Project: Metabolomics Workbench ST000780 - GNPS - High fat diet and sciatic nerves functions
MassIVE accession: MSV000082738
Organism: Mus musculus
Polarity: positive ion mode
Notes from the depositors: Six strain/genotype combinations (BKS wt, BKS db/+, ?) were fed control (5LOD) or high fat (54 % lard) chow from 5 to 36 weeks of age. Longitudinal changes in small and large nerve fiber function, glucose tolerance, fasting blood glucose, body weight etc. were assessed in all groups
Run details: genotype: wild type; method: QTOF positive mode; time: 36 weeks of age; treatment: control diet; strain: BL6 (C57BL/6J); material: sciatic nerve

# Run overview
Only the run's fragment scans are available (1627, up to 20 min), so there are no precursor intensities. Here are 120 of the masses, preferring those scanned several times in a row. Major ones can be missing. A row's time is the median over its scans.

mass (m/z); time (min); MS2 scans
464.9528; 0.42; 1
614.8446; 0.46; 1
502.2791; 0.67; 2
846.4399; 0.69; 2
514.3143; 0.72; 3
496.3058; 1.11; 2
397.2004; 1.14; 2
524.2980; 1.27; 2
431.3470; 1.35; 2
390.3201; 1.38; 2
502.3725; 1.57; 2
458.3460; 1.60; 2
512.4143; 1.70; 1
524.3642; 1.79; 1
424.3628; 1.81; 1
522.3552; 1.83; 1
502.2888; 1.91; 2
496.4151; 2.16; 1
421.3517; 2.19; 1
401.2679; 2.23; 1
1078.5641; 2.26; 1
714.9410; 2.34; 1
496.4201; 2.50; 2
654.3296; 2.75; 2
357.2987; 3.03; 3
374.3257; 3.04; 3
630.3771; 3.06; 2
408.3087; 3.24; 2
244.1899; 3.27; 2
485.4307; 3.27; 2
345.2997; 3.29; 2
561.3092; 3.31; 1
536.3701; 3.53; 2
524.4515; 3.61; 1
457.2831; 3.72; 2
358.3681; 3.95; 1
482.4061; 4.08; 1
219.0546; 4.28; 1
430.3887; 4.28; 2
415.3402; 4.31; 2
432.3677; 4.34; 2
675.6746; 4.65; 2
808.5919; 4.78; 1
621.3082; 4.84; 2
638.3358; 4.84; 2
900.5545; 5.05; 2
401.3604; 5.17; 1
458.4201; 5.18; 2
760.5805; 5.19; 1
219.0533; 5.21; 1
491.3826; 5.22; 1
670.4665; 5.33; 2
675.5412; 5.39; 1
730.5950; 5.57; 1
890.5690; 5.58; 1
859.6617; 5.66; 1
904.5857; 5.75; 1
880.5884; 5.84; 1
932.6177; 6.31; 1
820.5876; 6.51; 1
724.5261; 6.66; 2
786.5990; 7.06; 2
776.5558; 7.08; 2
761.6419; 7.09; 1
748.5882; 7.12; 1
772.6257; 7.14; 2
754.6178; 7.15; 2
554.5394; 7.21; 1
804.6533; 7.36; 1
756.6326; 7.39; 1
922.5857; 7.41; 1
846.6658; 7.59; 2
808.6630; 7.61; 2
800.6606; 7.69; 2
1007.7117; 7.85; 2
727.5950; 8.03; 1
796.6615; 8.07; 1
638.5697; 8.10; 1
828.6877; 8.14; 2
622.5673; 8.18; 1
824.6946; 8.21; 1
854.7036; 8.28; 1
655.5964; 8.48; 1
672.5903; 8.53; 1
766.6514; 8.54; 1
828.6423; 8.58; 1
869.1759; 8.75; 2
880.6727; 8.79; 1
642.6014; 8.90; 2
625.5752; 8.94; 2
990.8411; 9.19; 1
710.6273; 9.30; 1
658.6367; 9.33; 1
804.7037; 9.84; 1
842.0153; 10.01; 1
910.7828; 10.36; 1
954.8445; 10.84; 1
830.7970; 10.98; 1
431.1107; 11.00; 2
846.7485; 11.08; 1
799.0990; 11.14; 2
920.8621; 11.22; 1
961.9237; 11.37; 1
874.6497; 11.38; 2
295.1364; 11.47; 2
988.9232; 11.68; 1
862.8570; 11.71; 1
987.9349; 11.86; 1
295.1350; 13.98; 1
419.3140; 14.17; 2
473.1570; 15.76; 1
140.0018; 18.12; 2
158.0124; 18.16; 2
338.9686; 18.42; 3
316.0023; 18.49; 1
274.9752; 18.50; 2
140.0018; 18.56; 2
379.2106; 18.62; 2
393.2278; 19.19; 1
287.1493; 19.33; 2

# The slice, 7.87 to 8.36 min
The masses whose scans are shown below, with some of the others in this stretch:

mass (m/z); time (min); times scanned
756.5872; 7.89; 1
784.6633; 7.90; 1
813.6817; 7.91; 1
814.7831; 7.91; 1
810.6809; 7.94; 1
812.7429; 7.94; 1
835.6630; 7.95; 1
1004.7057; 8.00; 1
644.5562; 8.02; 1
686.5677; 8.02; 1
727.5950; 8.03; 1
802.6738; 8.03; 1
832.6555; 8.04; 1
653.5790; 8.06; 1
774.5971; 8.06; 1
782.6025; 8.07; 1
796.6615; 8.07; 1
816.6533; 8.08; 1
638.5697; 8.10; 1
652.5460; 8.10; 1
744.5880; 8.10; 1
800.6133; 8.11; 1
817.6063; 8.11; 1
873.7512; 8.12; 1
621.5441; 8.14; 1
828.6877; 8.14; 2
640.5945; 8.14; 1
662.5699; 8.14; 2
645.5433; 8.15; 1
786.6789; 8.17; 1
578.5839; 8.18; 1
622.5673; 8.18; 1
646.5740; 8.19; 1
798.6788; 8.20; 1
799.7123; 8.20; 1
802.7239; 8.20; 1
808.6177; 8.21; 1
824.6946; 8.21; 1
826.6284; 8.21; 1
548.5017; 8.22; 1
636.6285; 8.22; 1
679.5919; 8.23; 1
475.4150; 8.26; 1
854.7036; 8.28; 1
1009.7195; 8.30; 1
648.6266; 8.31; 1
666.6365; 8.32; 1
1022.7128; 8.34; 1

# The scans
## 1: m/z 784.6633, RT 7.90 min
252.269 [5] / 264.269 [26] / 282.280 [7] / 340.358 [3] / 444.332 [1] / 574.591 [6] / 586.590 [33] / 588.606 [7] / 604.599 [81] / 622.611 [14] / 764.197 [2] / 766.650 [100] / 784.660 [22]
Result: Composition C46H90NO8+; not identified further.
Annotated peaks: 252.269: C17H34N+; 264.269: C18H34N+; 282.280: C18H36NO+; 574.591: C39H76NO+; 586.590: C40H76NO+; 588.606: C40H78NO+; 604.599: C44H76+•; 622.611: C40H80NO3+; 784.660: C46H90NO8+ precursor

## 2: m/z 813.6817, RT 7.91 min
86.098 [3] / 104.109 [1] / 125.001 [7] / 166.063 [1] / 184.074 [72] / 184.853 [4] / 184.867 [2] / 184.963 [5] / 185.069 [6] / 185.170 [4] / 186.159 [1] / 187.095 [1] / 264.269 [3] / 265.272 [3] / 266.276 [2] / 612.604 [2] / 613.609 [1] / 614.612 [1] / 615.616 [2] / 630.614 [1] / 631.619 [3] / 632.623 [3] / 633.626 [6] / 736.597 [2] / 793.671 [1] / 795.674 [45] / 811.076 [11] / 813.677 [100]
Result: SM 42:2;O2, C47H93N2O6P, [M+H]+; sphingomyelin by its class-specific fragments. Only the total of carbons and double bonds is known.
Annotated peaks: 125.001: C2H6O4P+; 184.074: C5H15NO4P+; 185.069: C4H14N2O4P+; 264.269: C18H34N+; 795.674: C47H92N2O5P+ (loss of H2O); 813.677: C47H94N2O6P+ precursor

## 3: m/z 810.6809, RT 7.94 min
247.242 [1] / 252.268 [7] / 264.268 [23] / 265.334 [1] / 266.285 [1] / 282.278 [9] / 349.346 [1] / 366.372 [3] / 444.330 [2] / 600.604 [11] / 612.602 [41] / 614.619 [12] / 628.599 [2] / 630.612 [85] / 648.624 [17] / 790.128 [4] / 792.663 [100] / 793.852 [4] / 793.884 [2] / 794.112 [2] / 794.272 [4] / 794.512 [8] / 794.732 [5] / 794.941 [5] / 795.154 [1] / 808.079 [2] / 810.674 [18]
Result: Composition C48H92NO8+; not identified further.
Annotated peaks: 252.268: C17H34N+; 264.268: C18H34N+; 282.278: C18H36NO+; 630.612: C46H78+•; 648.624: C46H80O+•

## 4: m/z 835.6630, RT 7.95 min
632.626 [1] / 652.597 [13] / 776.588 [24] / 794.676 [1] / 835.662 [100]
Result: Elutes with scan 2, and together they fit one molecule, C47H93N2O6P, as [M+H]+ there and [M+Na]+ here. The ion is then C47H93N2NaO6P+.

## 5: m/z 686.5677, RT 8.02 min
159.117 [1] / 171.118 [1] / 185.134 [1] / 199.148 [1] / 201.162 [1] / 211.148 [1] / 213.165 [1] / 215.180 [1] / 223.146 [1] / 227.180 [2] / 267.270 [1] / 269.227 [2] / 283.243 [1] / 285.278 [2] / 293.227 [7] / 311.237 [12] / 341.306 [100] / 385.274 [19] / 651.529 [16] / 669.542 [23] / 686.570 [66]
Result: C43H72O5, [M+NH4]+: DG 18:0_22:6 or an isomer (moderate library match). Double-bond positions are not determined.
Annotated peaks: 159.117: C12H15+; 171.118: C13H15+; 185.134: C14H17+; 199.148: C15H19+; 211.148: C16H19+; 213.165: C16H21+; 215.180: C16H23+; 227.180: C17H23+; 267.270: C18H35O+; 269.227: C20H29+; 283.243: C21H31+; 285.278: C18H37O2+; 293.227: C22H29+; 311.237: C22H31O+; 341.306: C21H41O3+; 385.274: C25H37O3+; 669.542: C43H73O5+ (loss of NH3); 686.570: C43H76NO5+ precursor

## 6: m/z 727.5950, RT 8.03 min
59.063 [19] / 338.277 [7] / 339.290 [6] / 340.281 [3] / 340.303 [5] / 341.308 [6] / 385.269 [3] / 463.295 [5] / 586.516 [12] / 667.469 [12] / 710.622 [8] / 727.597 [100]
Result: Composition C45H79N2O5+; not identified further. This ion alone may not settle the call.

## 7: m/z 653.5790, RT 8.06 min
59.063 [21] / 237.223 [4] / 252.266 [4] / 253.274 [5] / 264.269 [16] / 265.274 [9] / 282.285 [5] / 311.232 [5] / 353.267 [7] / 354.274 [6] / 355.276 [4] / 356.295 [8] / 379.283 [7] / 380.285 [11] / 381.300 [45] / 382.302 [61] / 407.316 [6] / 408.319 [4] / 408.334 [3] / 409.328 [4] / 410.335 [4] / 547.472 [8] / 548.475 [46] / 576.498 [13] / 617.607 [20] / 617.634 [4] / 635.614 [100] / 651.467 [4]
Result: Composition C39H77N2O5+; not identified further. This ion alone may not settle the call.

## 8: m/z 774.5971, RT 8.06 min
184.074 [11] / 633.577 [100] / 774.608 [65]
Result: Composition C43H85NO8P+; not identified further.
Annotated peaks: 184.074: C5H15NO4P+; 774.608: C43H85NO8P+ precursor

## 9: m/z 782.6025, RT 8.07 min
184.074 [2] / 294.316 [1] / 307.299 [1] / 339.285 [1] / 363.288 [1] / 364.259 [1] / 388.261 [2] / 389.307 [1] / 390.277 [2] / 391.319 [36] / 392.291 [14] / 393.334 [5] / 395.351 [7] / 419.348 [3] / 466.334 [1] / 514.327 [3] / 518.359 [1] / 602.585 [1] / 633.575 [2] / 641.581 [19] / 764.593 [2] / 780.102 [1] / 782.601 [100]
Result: Ion C45H85NO7P+, likely [M+H]+ of C45H84NO7P; structure open.
Annotated peaks: 184.074: C5H15NO4P+; 388.261: C20H39NO4P+; 391.319: C25H43O3+; 392.291: C20H43NO4P+; 393.334: C25H45O3+; 395.351: C25H47O3+; 514.327: C27H49NO6P+; 764.593: C45H83NO6P+ (loss of H2O); 782.601: C45H85NO7P+ precursor

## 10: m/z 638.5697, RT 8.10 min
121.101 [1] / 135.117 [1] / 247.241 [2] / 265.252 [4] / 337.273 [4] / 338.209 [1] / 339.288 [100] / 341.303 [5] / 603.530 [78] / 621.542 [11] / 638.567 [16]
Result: DG 18:1_18:1, C39H72O5, [M+NH4]+; diacylglycerol by its class-specific fragments.
Annotated peaks: 339.288: C21H39O3+; 341.303: C21H41O3+; 621.542: C39H73O5+ (loss of NH3); 638.567: C39H76NO5+ precursor

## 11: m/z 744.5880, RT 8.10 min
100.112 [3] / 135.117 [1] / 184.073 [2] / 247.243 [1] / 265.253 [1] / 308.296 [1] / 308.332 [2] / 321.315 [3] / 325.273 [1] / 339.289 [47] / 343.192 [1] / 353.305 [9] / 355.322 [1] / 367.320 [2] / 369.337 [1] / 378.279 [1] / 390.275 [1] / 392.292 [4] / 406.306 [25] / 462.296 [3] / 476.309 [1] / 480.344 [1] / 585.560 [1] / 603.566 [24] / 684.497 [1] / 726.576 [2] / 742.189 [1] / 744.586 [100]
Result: Composition C42H83NO7P+; not identified further.
Annotated peaks: 100.112: C6H14N+; 184.073: C5H15NO4P+; 321.315: C22H41O+; 339.289: C21H39O3+; 353.305: C22H41O3+; 367.320: C23H43O3+; 392.292: C20H43NO4P+; 406.306: C25H42O4+•; 462.296: C23H45NO6P+; 726.576: C42H81NO6P+ (loss of H2O); 744.586: C42H83NO7P+ precursor

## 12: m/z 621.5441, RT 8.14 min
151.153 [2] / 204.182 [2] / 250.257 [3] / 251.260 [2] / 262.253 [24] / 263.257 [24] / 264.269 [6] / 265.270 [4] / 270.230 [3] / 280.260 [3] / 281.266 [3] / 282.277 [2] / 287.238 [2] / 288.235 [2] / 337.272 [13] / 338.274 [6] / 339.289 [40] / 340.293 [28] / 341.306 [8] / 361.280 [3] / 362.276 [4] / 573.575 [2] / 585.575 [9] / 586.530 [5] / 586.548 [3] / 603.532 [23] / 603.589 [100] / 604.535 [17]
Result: Elutes with scan 10, and the two masses fit one molecule, C39H72O5, as [M+NH4]+ there and [M+H]+ here. That would make the ion C39H73O5+.

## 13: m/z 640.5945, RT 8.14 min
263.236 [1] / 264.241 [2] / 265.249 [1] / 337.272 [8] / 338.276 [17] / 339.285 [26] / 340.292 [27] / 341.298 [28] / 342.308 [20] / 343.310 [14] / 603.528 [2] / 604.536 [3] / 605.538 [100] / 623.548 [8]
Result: Best ion formula, uncertain: C41H79NNaO2+. This ion alone may not settle the call. Much of the strong signal is not assigned to this ion.

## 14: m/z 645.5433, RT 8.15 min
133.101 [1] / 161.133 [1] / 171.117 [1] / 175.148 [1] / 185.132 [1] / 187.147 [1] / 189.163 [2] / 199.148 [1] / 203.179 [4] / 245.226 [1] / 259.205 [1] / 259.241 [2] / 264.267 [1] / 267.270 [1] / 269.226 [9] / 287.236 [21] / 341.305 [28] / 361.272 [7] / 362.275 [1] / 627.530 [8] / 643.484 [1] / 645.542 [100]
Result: Best ion formula, uncertain: C41H73O5+.
Annotated peaks: 189.163: C14H21+; 203.179: C15H23+; 245.226: C18H29+; 259.241: C19H31+; 269.226: C20H29+; 287.236: C20H31O+; 341.305: C21H41O3+; 361.272: C23H37O3+; 645.542: C41H73O5+ precursor

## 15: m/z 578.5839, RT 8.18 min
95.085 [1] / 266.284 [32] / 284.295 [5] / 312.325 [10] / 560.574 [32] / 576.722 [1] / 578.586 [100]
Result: Composition C38H76NO2+; not identified further.
Annotated peaks: 266.284: C18H36N+; 284.295: C18H38NO+; 312.325: C20H42NO+; 560.574: C38H74NO+ (loss of H2O); 578.586: C38H76NO2+ precursor

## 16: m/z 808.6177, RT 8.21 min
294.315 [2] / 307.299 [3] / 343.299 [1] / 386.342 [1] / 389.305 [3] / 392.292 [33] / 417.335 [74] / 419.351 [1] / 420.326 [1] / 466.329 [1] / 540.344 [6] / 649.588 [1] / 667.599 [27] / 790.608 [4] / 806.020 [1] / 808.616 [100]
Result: Tentative: PE O-42:5 (C47H86NO7P, [M+H]+).
Annotated peaks: 294.315: C20H40N+; 307.299: C21H39O+; 343.299: C24H39O+; 386.342: C26H44NO+; 392.292: C20H43NO4P+; 417.335: C27H45O3+; 466.329: C23H49NO6P+; 808.616: C47H87NO7P+ precursor

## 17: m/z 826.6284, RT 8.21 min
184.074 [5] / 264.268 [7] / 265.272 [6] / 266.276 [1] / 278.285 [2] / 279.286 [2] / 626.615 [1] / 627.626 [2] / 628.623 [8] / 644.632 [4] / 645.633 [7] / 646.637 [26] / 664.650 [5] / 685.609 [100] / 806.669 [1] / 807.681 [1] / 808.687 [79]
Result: Composition C47H89NO8P+; not identified further.

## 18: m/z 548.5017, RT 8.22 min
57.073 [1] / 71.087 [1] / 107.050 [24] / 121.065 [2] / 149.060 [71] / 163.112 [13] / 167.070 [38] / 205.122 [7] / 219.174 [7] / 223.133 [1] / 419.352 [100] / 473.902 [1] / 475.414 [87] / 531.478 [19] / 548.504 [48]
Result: Composition C35H66NO3+; not identified further.
Annotated peaks: 107.050: C7H7O+; 149.060: C9H9O2+; 163.112: C11H15O+; 167.070: C9H11O3+; 205.122: C13H17O2+; 219.174: C15H23O+; 419.352: C27H47O3+; 475.414: C31H55O3+ (loss of C4H11N); 531.478: C35H63O3+ (loss of NH3); 548.504: C35H66NO3+ precursor

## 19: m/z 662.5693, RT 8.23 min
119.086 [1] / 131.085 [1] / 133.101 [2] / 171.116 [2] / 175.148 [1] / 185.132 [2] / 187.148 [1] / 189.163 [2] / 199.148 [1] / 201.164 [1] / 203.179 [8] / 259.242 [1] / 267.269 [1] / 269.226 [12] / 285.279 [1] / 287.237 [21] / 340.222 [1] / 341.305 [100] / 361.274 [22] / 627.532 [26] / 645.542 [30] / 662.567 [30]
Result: Lipid: DG 18:0_20:4 (C41H72O5, [M+NH4]+).
Annotated peaks: 203.179: C15H23+; 269.226: C20H29+; 287.237: C20H31O+; 341.305: C21H41O3+; 361.274: C23H37O3+; 627.532: C41H71O4+ (loss of H2O + NH3); 645.542: C41H73O5+ (loss of NH3); 662.567: C41H76NO5+ precursor

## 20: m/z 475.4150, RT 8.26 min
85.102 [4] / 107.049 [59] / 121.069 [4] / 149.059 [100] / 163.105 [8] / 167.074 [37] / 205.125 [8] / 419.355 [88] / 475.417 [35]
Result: [M+H]+ of C31H54O3; a weak lead is octadecyl 3-(3-tert-butyl-4-hydroxyphenyl)propanoate, CCCCCCCCCCCCCCCCCCOC(=O)CCc1ccc(O)c(C(C)(C)C)c1 or something close to it.
Annotated peaks: 107.049: C7H7O+; 149.059: C9H9O2+; 419.355: C27H47O3+ (loss of C4H8); 475.417: C31H55O3+ precursor

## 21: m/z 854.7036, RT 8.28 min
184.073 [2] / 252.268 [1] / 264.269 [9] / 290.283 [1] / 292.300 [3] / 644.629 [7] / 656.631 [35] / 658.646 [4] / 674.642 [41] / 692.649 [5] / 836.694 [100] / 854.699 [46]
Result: Tentatively the lipid HexCer 44:2;O3 (C50H95NO9, [M+H]+).
Annotated peaks: 264.269: C18H34N+; 658.646: C44H84NO2+; 674.642: C44H84NO3+; 836.694: C50H94NO8+ (loss of H2O)

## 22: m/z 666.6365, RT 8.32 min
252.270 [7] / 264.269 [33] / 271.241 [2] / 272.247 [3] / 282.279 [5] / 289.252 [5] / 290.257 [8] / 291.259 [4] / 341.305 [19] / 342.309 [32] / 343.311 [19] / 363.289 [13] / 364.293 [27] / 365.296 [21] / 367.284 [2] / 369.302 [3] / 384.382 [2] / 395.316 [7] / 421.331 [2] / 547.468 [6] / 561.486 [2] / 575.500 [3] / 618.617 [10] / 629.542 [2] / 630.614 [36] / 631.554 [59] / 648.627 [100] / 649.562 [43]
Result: Best ion formula, uncertain: C42H84NO4+. This scan alone may not settle the call.

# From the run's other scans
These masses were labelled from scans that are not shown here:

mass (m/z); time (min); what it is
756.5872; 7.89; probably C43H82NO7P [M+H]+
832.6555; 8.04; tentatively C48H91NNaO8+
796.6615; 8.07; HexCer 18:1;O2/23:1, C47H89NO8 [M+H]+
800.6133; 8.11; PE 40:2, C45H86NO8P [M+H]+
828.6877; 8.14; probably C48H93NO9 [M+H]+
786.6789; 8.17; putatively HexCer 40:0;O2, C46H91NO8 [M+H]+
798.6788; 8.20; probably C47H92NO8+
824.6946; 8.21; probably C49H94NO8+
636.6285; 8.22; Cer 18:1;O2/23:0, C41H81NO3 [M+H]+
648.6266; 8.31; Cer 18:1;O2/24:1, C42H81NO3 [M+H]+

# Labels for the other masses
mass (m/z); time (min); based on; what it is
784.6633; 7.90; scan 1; C46H90NO8+
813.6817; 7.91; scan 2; SM 42:2;O2, C47H93N2O6P [M+H]+
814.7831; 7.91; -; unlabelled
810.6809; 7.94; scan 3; C48H92NO8+
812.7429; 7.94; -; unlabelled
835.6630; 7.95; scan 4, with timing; probably [M+Na]+ of the molecule that gives 813.6817 (SM 42:2;O2)
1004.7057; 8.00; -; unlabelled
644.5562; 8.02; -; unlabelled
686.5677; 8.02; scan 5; tentatively DG 18:0_22:6 or an isomer, C43H72O5 [M+NH4]+
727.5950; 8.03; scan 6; probably C45H79N2O5+
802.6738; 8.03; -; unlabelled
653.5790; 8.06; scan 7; probably C39H77N2O5+
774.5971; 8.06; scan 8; C43H85NO8P+
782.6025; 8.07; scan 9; probably C45H84NO7P [M+H]+
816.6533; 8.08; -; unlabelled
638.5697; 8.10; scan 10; DG 18:1_18:1, C39H72O5 [M+NH4]+
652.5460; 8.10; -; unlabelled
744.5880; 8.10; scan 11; C42H83NO7P+
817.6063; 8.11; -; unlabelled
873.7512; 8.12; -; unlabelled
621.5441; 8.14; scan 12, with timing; probably [M+H]+ of the molecule that gives 638.5697 (DG 18:1_18:1)
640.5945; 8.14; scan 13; tentatively C41H79NNaO2+ (the spectrum may be mixed)
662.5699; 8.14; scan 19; DG 18:0_20:4, C41H72O5 [M+NH4]+
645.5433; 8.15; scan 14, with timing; probably [M+H]+ of the molecule that gives 662.5699 (DG 18:0_20:4)
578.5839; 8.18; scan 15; C38H76NO2+
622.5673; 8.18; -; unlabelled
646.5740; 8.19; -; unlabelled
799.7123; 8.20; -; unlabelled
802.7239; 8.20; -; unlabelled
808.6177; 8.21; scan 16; tentatively PE O-42:5 or an isomer, C47H86NO7P [M+H]+
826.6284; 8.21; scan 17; probably C47H89NO8P+
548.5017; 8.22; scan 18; C35H66NO3+
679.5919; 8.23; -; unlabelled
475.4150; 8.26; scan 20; tentatively octadecyl 3-(3-tert-butyl-4-hydroxyphenyl)propanoate or an isomer, C31H54O3 [M+H]+, usually a lab contaminant
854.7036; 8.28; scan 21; tentatively HexCer 44:2;O3, C50H95NO9 [M+H]+
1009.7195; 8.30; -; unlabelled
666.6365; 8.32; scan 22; tentatively C42H84NO4+
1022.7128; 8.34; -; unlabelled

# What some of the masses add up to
- At 7.91 min, 2 masses probably come from one molecule, SM 42:2;O2 (C47H93N2O6P): 813.6817 [M+H]+ and 835.6630 [M+Na]+.
- At 8.10 min, 2 masses probably come from one molecule, DG 18:1_18:1 (C39H72O5): 638.5697 [M+NH4]+ and 621.5441 [M+H]+.
- At 8.14 min, 2 masses probably come from one molecule, DG 18:0_20:4 (C41H72O5): 662.5699 [M+NH4]+ and 645.5433 [M+H]+.